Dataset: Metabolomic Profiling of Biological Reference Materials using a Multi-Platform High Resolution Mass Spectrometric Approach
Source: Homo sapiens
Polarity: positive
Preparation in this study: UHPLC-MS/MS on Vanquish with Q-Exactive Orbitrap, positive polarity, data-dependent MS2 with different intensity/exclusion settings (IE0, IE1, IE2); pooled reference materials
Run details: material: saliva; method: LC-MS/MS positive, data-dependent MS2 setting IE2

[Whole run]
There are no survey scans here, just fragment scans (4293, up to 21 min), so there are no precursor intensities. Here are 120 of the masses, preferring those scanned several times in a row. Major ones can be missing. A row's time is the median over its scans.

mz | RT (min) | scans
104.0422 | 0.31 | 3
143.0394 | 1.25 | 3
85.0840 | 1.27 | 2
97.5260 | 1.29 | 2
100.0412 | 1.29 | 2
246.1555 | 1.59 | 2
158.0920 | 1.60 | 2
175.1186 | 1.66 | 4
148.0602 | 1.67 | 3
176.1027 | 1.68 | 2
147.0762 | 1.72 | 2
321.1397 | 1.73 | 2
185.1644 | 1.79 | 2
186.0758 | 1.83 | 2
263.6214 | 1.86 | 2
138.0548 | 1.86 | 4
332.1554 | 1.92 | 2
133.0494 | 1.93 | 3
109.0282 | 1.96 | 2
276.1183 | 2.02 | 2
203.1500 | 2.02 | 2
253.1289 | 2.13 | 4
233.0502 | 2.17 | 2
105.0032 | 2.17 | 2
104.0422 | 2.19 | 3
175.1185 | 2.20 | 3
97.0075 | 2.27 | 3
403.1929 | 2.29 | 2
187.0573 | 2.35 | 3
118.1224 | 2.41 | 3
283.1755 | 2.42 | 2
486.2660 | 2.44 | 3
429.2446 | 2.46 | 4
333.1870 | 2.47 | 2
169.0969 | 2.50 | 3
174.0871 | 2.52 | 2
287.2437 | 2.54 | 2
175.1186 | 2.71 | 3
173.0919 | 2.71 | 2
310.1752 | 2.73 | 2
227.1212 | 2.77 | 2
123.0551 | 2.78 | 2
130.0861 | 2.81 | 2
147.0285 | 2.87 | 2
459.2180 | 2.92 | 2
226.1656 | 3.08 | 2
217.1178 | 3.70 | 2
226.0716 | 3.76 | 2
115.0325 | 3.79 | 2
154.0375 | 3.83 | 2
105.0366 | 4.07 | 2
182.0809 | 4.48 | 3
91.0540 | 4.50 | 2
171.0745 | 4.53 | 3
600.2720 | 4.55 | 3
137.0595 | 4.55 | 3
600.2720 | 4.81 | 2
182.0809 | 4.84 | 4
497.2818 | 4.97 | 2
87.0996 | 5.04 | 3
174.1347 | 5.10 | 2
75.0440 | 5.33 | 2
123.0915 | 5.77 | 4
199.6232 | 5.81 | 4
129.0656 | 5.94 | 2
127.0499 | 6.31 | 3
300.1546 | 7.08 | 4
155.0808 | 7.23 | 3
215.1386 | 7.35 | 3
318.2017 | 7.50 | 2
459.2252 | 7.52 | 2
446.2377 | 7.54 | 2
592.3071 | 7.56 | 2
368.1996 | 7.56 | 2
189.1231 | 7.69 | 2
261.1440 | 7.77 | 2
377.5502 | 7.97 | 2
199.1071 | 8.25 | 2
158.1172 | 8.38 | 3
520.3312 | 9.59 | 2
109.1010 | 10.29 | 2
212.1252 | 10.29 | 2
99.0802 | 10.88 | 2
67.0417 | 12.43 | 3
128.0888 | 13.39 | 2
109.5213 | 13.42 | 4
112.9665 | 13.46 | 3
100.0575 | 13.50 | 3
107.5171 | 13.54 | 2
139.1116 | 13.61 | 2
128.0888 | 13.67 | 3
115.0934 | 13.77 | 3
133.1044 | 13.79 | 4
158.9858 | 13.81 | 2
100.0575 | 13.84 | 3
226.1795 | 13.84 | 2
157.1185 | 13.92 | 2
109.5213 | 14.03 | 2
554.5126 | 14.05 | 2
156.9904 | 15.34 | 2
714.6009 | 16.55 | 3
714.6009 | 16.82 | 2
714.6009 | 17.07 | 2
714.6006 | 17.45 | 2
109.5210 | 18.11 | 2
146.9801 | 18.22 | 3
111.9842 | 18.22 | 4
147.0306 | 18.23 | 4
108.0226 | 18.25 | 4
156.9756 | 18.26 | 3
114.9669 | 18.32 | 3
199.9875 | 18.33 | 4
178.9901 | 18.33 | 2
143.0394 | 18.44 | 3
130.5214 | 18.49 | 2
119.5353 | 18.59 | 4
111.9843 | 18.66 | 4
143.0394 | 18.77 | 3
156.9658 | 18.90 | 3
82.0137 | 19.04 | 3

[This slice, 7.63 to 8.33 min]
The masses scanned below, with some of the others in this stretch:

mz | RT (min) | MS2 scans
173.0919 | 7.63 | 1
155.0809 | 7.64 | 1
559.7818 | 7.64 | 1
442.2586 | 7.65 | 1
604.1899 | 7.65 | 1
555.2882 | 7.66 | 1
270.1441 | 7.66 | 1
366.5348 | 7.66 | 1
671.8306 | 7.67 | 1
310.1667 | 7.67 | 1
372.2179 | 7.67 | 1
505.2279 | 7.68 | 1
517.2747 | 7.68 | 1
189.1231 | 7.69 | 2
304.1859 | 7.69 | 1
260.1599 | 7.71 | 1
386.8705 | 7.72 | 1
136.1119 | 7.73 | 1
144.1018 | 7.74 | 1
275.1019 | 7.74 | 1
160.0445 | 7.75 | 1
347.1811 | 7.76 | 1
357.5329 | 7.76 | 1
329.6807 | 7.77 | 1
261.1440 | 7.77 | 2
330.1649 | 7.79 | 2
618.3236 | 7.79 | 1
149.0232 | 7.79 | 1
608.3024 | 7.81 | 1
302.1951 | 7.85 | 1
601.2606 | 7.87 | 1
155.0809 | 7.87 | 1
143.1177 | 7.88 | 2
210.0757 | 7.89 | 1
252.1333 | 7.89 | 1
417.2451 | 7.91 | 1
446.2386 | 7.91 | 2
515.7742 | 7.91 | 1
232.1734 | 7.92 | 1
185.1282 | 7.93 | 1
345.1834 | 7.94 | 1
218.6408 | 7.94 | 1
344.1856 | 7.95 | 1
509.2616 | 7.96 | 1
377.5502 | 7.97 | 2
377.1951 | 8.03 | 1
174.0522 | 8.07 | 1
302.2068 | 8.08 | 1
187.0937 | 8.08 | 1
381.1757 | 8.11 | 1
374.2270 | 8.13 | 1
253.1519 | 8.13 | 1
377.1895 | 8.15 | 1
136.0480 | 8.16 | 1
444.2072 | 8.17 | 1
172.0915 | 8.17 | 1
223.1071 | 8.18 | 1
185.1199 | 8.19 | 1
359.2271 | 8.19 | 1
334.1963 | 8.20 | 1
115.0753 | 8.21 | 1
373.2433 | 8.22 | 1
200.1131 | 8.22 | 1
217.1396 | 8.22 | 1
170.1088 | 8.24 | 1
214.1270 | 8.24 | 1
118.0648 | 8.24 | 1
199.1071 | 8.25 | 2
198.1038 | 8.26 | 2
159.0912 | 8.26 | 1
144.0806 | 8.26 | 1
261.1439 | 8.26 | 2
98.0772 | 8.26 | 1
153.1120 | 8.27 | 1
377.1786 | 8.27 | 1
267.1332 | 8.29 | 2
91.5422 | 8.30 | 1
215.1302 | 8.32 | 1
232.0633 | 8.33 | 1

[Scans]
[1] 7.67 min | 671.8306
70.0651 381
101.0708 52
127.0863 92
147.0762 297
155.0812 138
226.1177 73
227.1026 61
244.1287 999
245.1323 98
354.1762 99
Small ions: 155.0812 C7H11N2O2+, 147.0762 C5H11N2O3+, 127.0863 C6H11N2O+, 101.0708 C4H9N2O+, 70.0651 C4H8N+. Possible markers: 70.0651 (proline immonium). Formula: undetermined. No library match.

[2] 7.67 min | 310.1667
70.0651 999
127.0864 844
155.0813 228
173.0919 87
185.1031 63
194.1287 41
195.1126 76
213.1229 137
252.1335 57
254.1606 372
Small ions: 127.0864 C6H11N2O+, 70.0651 C4H8N+. Possible markers: 70.0651 (proline immonium). Formula: undetermined. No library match.

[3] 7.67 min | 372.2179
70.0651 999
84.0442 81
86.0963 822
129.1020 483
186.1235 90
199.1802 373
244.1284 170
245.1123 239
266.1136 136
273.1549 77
Small ions: 129.1020 C6H13N2O+, 86.0963 C5H12N+, 84.0442 C4H6NO+, 70.0651 C4H8N+. Possible markers: 86.0963 (leucine or isoleucine immonium), 70.0651 (proline immonium). Formula: undetermined. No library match.

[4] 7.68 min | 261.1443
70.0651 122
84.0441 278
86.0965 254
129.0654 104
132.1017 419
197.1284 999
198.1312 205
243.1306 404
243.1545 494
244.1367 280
[M+H]+ of C11H20N2O5; a weak lead is Glu-Leu, CC(C)CC(NC(=O)C(N)CCC(=O)O)C(=O)O or something close to it. Confidence 0.53. Class: Carboxylic acids and derivatives.
Annotated peaks: 70.0651: C4H8N+ | 84.0441: C4H6NO+ | 86.0965: C5H12N+ | 129.0654: C5H9N2O2+ | 132.1017: C6H14NO2+ | 197.1284: C10H17N2O2+

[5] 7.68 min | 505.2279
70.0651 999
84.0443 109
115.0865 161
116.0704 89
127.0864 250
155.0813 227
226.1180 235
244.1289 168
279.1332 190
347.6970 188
Tentative composition C24H33N4O8+. Confidence 0.55.
Annotated peaks: 70.0651: C4H8N+ | 84.0443: C4H6NO+ | 115.0865: C5H11N2O+ | 116.0704: C5H10NO2+ | 127.0864: C6H11N2O+ | 155.0813: C7H11N2O2+ | 226.1180: C10H16N3O3+ | 244.1289: C10H18N3O4+ | 279.1332: C14H19N2O4+

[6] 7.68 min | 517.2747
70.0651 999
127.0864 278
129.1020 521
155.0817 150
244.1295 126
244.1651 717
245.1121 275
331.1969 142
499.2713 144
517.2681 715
Small ions: 155.0817 C7H11N2O2+, 129.1020 C6H13N2O+, 127.0864 C6H11N2O+, 70.0651 C4H8N+. Possible markers: 70.0651 (proline immonium). Formula: undetermined. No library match.

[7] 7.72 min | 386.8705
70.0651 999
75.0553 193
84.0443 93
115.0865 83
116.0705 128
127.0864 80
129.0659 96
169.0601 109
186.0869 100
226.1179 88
Small ions: 169.0601 C7H9N2O3+, 129.0659 C5H9N2O2+, 127.0864 C6H11N2O+, 116.0705 C5H10NO2+, 115.0865 C5H11N2O+, 84.0443 C4H6NO+, 75.0553 C2H7N2O+, 70.0651 C4H8N+. Possible markers: 70.0651 (proline immonium). Formula: undetermined. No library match.

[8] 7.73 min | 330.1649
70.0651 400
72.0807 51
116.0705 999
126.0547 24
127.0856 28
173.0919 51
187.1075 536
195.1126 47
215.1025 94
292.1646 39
[M+H]+ of C14H23N3O6; a weak lead is Asp-Val-Pro, CC(C)C(NC(=O)C(N)CC(=O)O)C(=O)N1CCCC1C(=O)O or something close to it. Confidence 0.67. Class: Carboxylic acids and derivatives.
Annotated peaks: 70.0651: C4H8N+ | 72.0807: C4H10N+ | 116.0705: C5H10NO2+ | 173.0919: C7H13N2O3+ | 187.1075: C8H15N2O3+ | 195.1126: C10H15N2O2+ | 215.1025: C9H15N2O4+

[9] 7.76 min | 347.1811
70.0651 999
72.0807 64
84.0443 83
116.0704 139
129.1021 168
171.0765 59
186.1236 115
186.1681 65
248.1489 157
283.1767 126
Small ions: 171.0765 C7H11N2O3+, 129.1021 C6H13N2O+, 116.0704 C5H10NO2+, 84.0443 C4H6NO+, 72.0807 C4H10N+, 70.0651 C4H8N+. Possible markers: 70.0651 (proline immonium). Ranked ion formulas (unconfirmed): C15H27N2O7+ 0.25. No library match.

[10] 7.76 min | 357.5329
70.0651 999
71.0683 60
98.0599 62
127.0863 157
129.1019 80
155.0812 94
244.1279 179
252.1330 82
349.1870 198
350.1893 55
Small ions: 155.0812 C7H11N2O2+, 129.1019 C6H13N2O+, 127.0863 C6H11N2O+, 98.0599 C5H8NO+, 70.0651 C4H8N+. Possible markers: 70.0651 (proline immonium). Formula: undetermined. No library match.

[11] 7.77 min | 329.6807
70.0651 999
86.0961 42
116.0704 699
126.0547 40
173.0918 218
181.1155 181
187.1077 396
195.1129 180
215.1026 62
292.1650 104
Small ions: 116.0704 C5H10NO2+, 70.0651 C4H8N+. Possible markers: 70.0651 (proline immonium). Formula: undetermined. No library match.

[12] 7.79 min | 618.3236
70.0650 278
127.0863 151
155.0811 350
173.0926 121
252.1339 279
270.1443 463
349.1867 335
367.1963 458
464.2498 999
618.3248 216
Ion C29H44N7O8+, likely [M+H]+ of C29H43N7O8; structure open. Confidence 0.95. Class: Polypeptides.
Possible structures for C29H43N7O8 [M+H]+ (probability): NCC(=O)N1CCCC1C(=O)N1CCCC1C(=O)N1CCCC1C(=O)N1CCCC1C(=O)N1CCCC1C(=O)NCC(=O)O (in silico) (0.20) | not listed (0.80)
Annotated peaks: 70.0650: C4H8N+ | 127.0863: C6H11N2O+ | 155.0811: C7H11N2O2+ | 173.0926: C7H13N2O3+ | 252.1339: C12H18N3O3+ | 270.1443: C12H20N3O4+ | 349.1867: C17H25N4O4+ | 367.1963: C17H27N4O5+ | 464.2498: C22H34N5O6+ | 618.3248: C29H44N7O8+ (precursor)

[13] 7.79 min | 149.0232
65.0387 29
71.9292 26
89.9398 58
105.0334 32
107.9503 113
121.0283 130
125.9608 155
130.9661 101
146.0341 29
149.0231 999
Reads as inorganic or metal-containing ion. Confidence 0.80.

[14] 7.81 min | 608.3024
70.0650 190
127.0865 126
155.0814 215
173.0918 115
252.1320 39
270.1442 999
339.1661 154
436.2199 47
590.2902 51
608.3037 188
Ion C27H42N7O9+, likely [M+H]+ of C27H41N7O9; structure open. Confidence 0.90.
Annotated peaks: 70.0650: C4H8N+ | 127.0865: C6H11N2O+ | 155.0814: C7H11N2O2+ | 173.0918: C7H13N2O3+ | 270.1442: C12H20N3O4+ | 339.1661: C15H23N4O5+ | 590.2902: C27H40N7O8+ | 608.3037: C27H42N7O9+ (precursor)

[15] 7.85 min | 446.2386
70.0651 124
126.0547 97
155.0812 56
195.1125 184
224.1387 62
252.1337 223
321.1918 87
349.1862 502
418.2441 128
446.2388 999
Ion C22H32N5O5+, likely [M+H]+ of C22H31N5O5; structure open. Confidence 0.97.
Possible structures for C22H31N5O5 [M+H]+ (probability): O=C1NCC(=O)N2CCCC2C(=O)N2CCCC2C(=O)N2CCCC2C(=O)N2CCCC12 (in silico) (0.20) | not listed (0.80)
Annotated peaks: 70.0651: C4H8N+ | 126.0547: C6H8NO2+ | 155.0812: C7H11N2O2+ | 195.1125: C10H15N2O2+ | 224.1387: C11H18N3O2+ | 252.1337: C12H18N3O3+ | 321.1918: C16H25N4O3+ | 349.1862: C17H25N4O4+ | 418.2441: C21H32N5O4+ | 446.2388: C22H32N5O5+ (precursor)

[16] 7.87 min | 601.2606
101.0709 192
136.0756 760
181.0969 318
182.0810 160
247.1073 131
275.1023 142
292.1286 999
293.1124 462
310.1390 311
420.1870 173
Ion C28H37N6O9+, likely [M+H]+ of C28H36N6O9; structure open. Confidence 0.99.
Possible structures for C28H36N6O9 [M+H]+ (probability): NC(=O)CCC(NC(=O)C(N)Cc1ccc(O)cc1)C(=O)NC(CCC(N)=O)C(=O)NC(Cc1ccc(O)cc1)C(=O)O (in silico) (0.22) | not listed (0.78)
Annotated peaks: 101.0709: C4H9N2O+ | 136.0756: C8H10NO+ | 181.0969: C9H13N2O2+ | 182.0810: C9H12NO3+ | 247.1073: C13H15N2O3+ | 275.1023: C14H15N2O4+ | 292.1286: C14H18N3O4+ | 293.1124: C14H17N2O5+ | 310.1390: C14H20N3O5+ | 420.1870: C19H26N5O6+

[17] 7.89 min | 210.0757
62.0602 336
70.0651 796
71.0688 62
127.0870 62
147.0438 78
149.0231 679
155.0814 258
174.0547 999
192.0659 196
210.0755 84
Ion C10H12NO4+, likely [M+H]+ of C10H11NO4; structure open. Confidence 0.98. Class: Benzene and substituted derivatives.
Possible structures for C10H11NO4 [M+H]+ (probability): 2-(2-aminoethoxycarbonyl)benzoic acid, NCCOC(=O)c1ccccc1C(=O)O (0.21) | 2-(2-hydroxyethylcarbamoyl)benzoic acid, O=C(O)c1ccccc1C(=O)NCCO (0.21) | not listed (0.58)
Annotated peaks: 62.0602: C2H8NO+ | 70.0651: C4H8N+ | 147.0438: C9H7O2+ | 149.0231: C8H5O3+ | 174.0547: C10H8NO2+ | 192.0659: C10H10NO3+ | 210.0755: C10H12NO4+ (precursor)

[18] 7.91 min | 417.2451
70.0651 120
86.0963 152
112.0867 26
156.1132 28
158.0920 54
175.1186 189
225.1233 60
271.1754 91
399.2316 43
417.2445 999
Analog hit: isoleucylarginine | CCC(C)C(N)C(=O)NC(CCCN=C(N)N)C(=O)O | [M+H]+ | delta +129.0426 | +C5H7NO3. Likely C17H32N6O6, observed as [M+H]+. The formula is firmer than the structure.
Annotated peaks: 70.0651: C4H8N+ | 86.0963: C5H12N+ | 112.0867: C5H10N3+ | 156.1132: C7H14N3O+ | 158.0920: C6H12N3O2+ | 175.1186: C6H15N4O2+ | 271.1754: C12H23N4O3+ | 417.2445: C17H33N6O6+ (precursor)

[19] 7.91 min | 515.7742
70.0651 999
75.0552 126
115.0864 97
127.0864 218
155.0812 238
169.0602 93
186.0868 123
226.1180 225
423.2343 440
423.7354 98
Small ions: 169.0602 C7H9N2O3+, 155.0812 C7H11N2O2+, 127.0864 C6H11N2O+, 115.0864 C5H11N2O+, 75.0552 C2H7N2O+, 70.0651 C4H8N+. Possible markers: 70.0651 (proline immonium). Formula: undetermined. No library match.

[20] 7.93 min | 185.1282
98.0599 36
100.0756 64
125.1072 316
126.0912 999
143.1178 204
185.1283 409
The ion is C9H17N2O2+. Confidence 1.00.
Annotated peaks: 100.0756: C5H10NO+ | 125.1072: C7H13N2+ | 126.0912: C7H12NO+ | 143.1178: C7H15N2O+ | 185.1283: C9H17N2O2+ (precursor)

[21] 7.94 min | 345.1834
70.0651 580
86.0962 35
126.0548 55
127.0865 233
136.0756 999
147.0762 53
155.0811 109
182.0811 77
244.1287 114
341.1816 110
Small ions: 155.0811 C7H11N2O2+, 147.0762 C5H11N2O3+, 136.0756 C8H10NO+, 127.0865 C6H11N2O+, 126.0548 C6H8NO2+, 70.0651 C4H8N+. Possible markers: 136.0756 (tyrosine immonium), 70.0651 (proline immonium). Ranked ion formulas (unconfirmed): C16H29N2O4S+ 0.47. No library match.

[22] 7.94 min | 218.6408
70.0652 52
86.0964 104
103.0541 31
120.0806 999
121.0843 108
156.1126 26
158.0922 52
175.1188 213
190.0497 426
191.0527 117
Formula: undetermined. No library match.

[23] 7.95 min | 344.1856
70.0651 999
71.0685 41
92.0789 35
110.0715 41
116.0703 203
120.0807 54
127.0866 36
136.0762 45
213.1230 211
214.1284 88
Small ions: 120.0807 C8H10N+, 116.0703 C5H10NO2+, 70.0651 C4H8N+. Possible markers: 70.0651 (proline immonium). Formula: undetermined. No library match.

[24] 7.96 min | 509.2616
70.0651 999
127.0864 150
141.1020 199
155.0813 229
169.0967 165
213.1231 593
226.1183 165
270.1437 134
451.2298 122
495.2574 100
Small ions: 169.0967 C8H13N2O2+, 155.0813 C7H11N2O2+, 141.1020 C7H13N2O+, 127.0864 C6H11N2O+, 70.0651 C4H8N+. Possible markers: 70.0651 (proline immonium). Formula: undetermined. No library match.

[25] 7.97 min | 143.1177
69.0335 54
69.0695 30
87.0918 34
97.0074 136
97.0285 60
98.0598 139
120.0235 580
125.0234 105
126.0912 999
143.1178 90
The ion is C7H15N2O+. Confidence 1.00.
Possible structures for C7H14N2O [M+H]+ (probability): N-(3-aminopropyl)-2-methylprop-2-enamide, C=C(C)C(=O)NCCCN (0.08) | N-(3-aminopropyl)cyclopropanecarboxamide, NCCCNC(=O)C1CC1 (0.06) | not listed (0.86)
Annotated peaks: 69.0335: C4H5O+ | 98.0598: C5H8NO+ | 126.0912: C7H12NO+ | 143.1178: C7H15N2O+ (precursor)

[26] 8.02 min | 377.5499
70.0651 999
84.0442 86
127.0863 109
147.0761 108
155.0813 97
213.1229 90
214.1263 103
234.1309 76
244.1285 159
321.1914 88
Small ions: 155.0813 C7H11N2O2+, 147.0761 C5H11N2O3+, 127.0863 C6H11N2O+, 84.0442 C4H6NO+, 70.0651 C4H8N+. Possible markers: 70.0651 (proline immonium). Formula: undetermined. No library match.

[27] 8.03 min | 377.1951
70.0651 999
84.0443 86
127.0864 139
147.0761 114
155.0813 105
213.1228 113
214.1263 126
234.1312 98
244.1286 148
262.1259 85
Small ions: 155.0813 C7H11N2O2+, 147.0761 C5H11N2O3+, 127.0864 C6H11N2O+, 84.0443 C4H6NO+, 70.0651 C4H8N+. Possible markers: 70.0651 (proline immonium). Formula: undetermined. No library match.

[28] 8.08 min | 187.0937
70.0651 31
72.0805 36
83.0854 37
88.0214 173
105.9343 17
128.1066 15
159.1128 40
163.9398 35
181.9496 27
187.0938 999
Small ions: 70.0651 C4H8N+. Possible markers: 70.0651 (proline immonium). Formula: undetermined. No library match.

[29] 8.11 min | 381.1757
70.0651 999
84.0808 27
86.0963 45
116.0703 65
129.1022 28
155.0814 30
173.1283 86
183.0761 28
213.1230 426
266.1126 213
Ion C17H25N4O6+, likely [M+H]+ of C17H24N4O6; structure open. Confidence 0.97. Class: Polypeptides.
Possible structures for C17H24N4O6 [M+H]+ (probability): O=C1CCC(C(=O)NCC(=O)N2CCCC2C(=O)N2CCCC2C(=O)O)N1 (in silico) (0.20) | not listed (0.80)
Annotated peaks: 70.0651: C4H8N+ | 86.0963: C5H12N+ | 116.0703: C5H10NO2+ | 173.1283: C8H17N2O2+ | 213.1230: C10H17N2O3+ | 266.1126: C12H16N3O4+

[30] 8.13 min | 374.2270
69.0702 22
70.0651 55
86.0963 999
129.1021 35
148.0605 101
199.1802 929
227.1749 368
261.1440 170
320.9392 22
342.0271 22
[M+H]+ of C17H31N3O6; a weak lead is Ile-Ile-Glu, CCC(C)C(N)C(=O)NC(C(=O)NC(CCC(=O)O)C(=O)O)C(C)CC or something close to it. Confidence 0.51.
Possible structures for C17H31N3O6 [M+H]+ (probability): Ile-Ile-Glu, CCC(C)C(N)C(=O)NC(C(=O)NC(CCC(=O)O)C(=O)O)C(C)CC (0.08) | Leu-Leu-Glu, CC(C)CC(N)C(=O)NC(CC(C)C)C(=O)NC(CCC(=O)O)C(=O)O (0.08) | Ile-Leu-Glu, CCC(C)C(N)C(=O)NC(CC(C)C)C(=O)NC(CCC(=O)O)C(=O)O (0.07) | Leu-Ile-Glu, CCC(C)C(NC(=O)C(N)CC(C)C)C(=O)NC(CCC(=O)O)C(=O)O (0.05) | not listed (0.72)
Annotated peaks: 70.0651: C4H8N+ | 86.0963: C5H12N+ | 148.0605: C5H10NO4+ | 199.1802: C11H23N2O+ | 227.1749: C12H23N2O2+ | 261.1440: C11H21N2O5+

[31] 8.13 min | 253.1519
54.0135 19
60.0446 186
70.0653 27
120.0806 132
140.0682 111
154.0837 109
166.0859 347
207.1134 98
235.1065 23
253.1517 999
Ion C11H22N2NaO3+, likely [M+Na]+ of C11H22N2O3; structure open. Confidence 0.82. Class: Carboxylic acids and derivatives.
Annotated peaks: 60.0446: C2H6NO+ | 70.0653: C4H8N+ | 120.0806: C8H10N+ | 140.0682: C5H11NNaO2+ | 154.0837: C6H13NNaO2+ | 166.0859: C9H12NO2+ | 253.1517: C11H22N2NaO3+ (precursor)

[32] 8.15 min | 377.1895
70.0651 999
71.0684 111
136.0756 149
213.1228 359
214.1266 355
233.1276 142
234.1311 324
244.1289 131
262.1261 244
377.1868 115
Small ions: 136.0756 C8H10NO+, 70.0651 C4H8N+. Possible markers: 70.0651 (proline immonium). Formula: undetermined. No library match.

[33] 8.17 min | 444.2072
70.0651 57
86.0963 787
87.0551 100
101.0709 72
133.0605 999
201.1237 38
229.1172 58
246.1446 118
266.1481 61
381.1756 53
Ion C18H30N5O8+, likely [M+H]+ of C18H29N5O8; structure open. Confidence 0.86.
Possible structures for C18H29N5O8 [M+H]+ (probability): CC(C)CC(NC(=O)C(CO)NC(=O)C1CCC(=O)N1)C(=O)NC(CC(N)=O)C(=O)O (in silico) (0.16) | not listed (0.84)
Annotated peaks: 70.0651: C4H8N+ | 86.0963: C5H12N+ | 87.0551: C3H7N2O+ | 101.0709: C4H9N2O+ | 133.0605: C4H9N2O3+ | 229.1172: C10H17N2O4+ | 246.1446: C10H20N3O4+ | 381.1756: C17H25N4O6+

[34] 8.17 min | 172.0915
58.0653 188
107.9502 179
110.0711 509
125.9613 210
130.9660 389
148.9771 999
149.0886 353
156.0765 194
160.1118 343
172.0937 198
Small ions: 110.0711 C5H8N3+, 58.0653 C3H8N+. Possible markers: 110.0711 (histidine immonium). Formula: undetermined. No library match.

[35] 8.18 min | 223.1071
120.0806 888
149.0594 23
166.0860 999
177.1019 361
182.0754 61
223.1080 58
Putatively Glycyl-L-phenylalanine (C11H14N2O3, [M+H]+): NCC(=O)NC(Cc1ccccc1)C(=O)O. Class: Organic acids and derivatives > Carboxylic acids and derivatives.
Annotated peaks: 120.0806: C8H10N+ phenylalanine immonium | 149.0594: C9H9O2+ from *C(Cc1ccccc1)C(=O)O | 166.0860: C9H12NO2+ from *NC(Cc1ccccc1)C(=O)O | 177.1019: C10H13N2O+ | 223.1080: C11H15N2O3+ (precursor)

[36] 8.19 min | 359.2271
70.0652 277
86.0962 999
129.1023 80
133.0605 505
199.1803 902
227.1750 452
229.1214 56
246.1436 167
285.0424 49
[M+H]+ of C16H30N4O5; a weak lead is Ile-Leu-Asn, CCC(C)C(N)C(=O)NC(CC(C)C)C(=O)NC(CC(N)=O)C(=O)O or something close to it. Confidence 0.51. Class: Polypeptides.
Possible structures for C16H30N4O5 [M+H]+ (probability): Ile-Leu-Asn, CCC(C)C(N)C(=O)NC(CC(C)C)C(=O)NC(CC(N)=O)C(=O)O (0.11) | Leu-Leu-Asn, CC(C)CC(N)C(=O)NC(CC(C)C)C(=O)NC(CC(N)=O)C(=O)O (0.06) | Leu-Ile-Asn, CCC(C)C(NC(=O)C(N)CC(C)C)C(=O)NC(CC(N)=O)C(=O)O (0.05) | Ile-Ile-Asn, CCC(C)C(N)C(=O)NC(C(=O)NC(CC(N)=O)C(=O)O)C(C)CC (0.05) | not listed (0.73)
Annotated peaks: 70.0652: C4H8N+ | 86.0962: C5H12N+ | 129.1023: C6H13N2O+ | 133.0605: C4H9N2O3+ | 199.1803: C11H23N2O+ | 227.1750: C12H23N2O2+ | 246.1436: C10H20N3O4+

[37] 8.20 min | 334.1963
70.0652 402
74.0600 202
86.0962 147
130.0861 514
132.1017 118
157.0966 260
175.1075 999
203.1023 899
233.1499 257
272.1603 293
[M+H]+ of C14H27N3O6; a weak lead is Thr-Thr-Leu, CC(C)CC(NC(=O)C(NC(=O)C(N)C(C)O)C(C)O)C(=O)O or something close to it. Confidence 0.51. Class: Polypeptides.
Possible structures for C14H27N3O6 [M+H]+ (probability): Thr-Thr-Leu, CC(C)CC(NC(=O)C(NC(=O)C(N)C(C)O)C(C)O)C(=O)O (0.15) | Thr-Thr-Ile, CCC(C)C(NC(=O)C(NC(=O)C(N)C(C)O)C(C)O)C(=O)O (0.11) | not listed (0.74)
Annotated peaks: 70.0652: C4H8N+ | 74.0600: C3H8NO+ | 86.0962: C5H12N+ | 130.0861: C6H12NO2+ | 132.1017: C6H14NO2+ | 157.0966: C7H13N2O2+ | 175.1075: C7H15N2O3+ | 203.1023: C8H15N2O4+ | 233.1499: C10H21N2O4+ | 272.1603: C12H22N3O4+

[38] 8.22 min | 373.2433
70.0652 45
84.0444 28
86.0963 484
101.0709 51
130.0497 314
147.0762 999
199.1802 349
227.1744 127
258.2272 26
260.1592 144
Ion C17H33N4O5+, likely [M+H]+ of C17H32N4O5; structure open. Confidence 0.99. Class: Polypeptides.
Possible structures for C17H32N4O5 [M+H]+ (probability): Leu-Leu-Gln, CC(C)CC(N)C(=O)NC(CC(C)C)C(=O)NC(CCC(N)=O)C(=O)O (0.12) | Ile-Ile-Gln, CCC(C)C(N)C(=O)NC(C(=O)NC(CCC(N)=O)C(=O)O)C(C)CC (0.09) | Leu-Ile-Gln, CCC(C)C(NC(=O)C(N)CC(C)C)C(=O)NC(CCC(N)=O)C(=O)O (0.08) | Ile-Leu-Gln, CCC(C)C(N)C(=O)NC(CC(C)C)C(=O)NC(CCC(N)=O)C(=O)O (0.07) | not listed (0.64)
Annotated peaks: 70.0652: C4H8N+ | 86.0963: C5H12N+ | 101.0709: C4H9N2O+ | 130.0497: C5H8NO3+ | 147.0762: C5H11N2O3+ | 199.1802: C11H23N2O+ | 227.1744: C12H23N2O2+ | 260.1592: C11H22N3O4+

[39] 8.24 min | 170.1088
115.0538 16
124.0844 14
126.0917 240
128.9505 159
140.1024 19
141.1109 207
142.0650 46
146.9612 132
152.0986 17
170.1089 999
Small ions: 115.0538 C9H7+. Formula: undetermined. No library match.

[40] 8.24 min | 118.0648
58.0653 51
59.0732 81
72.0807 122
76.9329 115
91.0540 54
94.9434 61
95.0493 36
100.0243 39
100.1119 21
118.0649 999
The ion is C8H8N+.

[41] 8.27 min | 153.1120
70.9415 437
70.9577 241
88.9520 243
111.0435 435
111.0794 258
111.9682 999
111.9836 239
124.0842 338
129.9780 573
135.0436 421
Formula: undetermined. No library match.

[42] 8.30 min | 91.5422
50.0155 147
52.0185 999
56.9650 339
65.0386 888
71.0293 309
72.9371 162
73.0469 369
Formula: undetermined. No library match.

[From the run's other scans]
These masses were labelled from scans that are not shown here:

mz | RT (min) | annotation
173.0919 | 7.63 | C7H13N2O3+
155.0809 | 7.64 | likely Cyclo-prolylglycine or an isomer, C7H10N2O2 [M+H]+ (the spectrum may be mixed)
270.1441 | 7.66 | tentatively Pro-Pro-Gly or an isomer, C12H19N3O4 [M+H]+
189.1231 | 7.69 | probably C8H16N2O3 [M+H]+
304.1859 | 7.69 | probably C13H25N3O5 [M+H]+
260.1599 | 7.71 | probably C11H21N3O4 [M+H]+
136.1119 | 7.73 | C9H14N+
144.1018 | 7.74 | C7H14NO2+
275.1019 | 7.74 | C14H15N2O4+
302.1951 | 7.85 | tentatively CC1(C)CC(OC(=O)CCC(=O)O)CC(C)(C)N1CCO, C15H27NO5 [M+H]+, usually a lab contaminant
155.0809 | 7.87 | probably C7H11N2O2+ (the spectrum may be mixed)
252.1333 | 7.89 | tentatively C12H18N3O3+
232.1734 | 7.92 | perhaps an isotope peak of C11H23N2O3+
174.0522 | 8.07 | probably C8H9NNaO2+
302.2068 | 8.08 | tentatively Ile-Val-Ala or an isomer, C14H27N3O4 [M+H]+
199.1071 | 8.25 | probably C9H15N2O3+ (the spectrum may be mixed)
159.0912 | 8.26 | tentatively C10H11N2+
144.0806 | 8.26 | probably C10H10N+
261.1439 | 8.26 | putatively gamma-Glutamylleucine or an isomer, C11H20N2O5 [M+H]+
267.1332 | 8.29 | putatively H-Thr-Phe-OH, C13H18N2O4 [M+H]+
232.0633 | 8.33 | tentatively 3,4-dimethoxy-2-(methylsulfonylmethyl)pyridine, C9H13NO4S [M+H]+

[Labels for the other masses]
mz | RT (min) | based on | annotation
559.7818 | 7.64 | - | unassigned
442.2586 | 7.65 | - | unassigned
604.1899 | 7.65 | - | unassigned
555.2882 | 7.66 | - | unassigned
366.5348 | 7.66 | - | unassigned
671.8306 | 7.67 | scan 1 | unassigned
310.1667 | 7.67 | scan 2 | unassigned
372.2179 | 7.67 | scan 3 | unassigned
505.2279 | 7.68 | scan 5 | tentatively C24H33N4O8+
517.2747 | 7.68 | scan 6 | unassigned
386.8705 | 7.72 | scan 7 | unassigned
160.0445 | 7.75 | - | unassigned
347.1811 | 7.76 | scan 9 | unassigned
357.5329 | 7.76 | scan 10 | unassigned
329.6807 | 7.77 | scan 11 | unassigned
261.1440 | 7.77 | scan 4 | tentatively Glu-Leu or an isomer, C11H20N2O5 [M+H]+
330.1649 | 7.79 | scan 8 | tentatively Asp-Val-Pro or an isomer, C14H23N3O6 [M+H]+
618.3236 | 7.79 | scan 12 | probably C29H43N7O8 [M+H]+
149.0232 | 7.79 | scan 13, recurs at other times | probably an inorganic or metal-containing ion (perhaps background, or a peak's tail)
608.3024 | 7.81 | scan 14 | probably C27H41N7O9 [M+H]+
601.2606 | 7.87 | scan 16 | probably C28H36N6O9 [M+H]+
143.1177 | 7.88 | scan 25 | C7H15N2O+
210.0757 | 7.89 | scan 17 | probably C10H11NO4 [M+H]+
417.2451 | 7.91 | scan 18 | probably C17H32N6O6 [M+H]+
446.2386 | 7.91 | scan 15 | probably C22H31N5O5 [M+H]+
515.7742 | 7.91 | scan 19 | unassigned
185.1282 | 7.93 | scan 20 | C9H17N2O2+
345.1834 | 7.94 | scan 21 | unassigned
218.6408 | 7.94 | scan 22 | unassigned
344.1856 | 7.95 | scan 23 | unassigned
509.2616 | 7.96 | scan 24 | unassigned
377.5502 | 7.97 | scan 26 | unassigned
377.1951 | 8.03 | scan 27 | unassigned
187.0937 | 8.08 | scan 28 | unassigned
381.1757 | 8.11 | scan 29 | probably C17H24N4O6 [M+H]+
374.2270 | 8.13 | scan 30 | tentatively Ile-Ile-Glu or an isomer, C17H31N3O6 [M+H]+
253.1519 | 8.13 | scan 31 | probably C11H22N2O3 [M+Na]+
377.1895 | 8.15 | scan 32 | unassigned
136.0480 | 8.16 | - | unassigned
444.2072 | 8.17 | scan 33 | probably C18H29N5O8 [M+H]+
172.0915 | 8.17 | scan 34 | unassigned
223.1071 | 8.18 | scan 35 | putatively Glycyl-L-phenylalanine, C11H14N2O3 [M+H]+
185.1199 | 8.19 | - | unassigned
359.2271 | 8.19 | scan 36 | tentatively Ile-Leu-Asn or an isomer, C16H30N4O5 [M+H]+
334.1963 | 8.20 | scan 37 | tentatively Thr-Thr-Leu or an isomer, C14H27N3O6 [M+H]+
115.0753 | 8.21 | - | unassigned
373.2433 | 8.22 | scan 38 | probably C17H32N4O5 [M+H]+
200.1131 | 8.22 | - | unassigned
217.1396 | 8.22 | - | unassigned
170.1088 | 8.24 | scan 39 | unassigned
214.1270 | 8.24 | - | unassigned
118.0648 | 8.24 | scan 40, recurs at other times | probably C8H8N+ (perhaps background, or a peak's tail)
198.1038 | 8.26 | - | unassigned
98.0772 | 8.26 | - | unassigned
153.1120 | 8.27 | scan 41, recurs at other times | unassigned (perhaps background, or a peak's tail)
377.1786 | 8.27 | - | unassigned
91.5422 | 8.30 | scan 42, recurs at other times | unassigned (perhaps background, or a peak's tail)
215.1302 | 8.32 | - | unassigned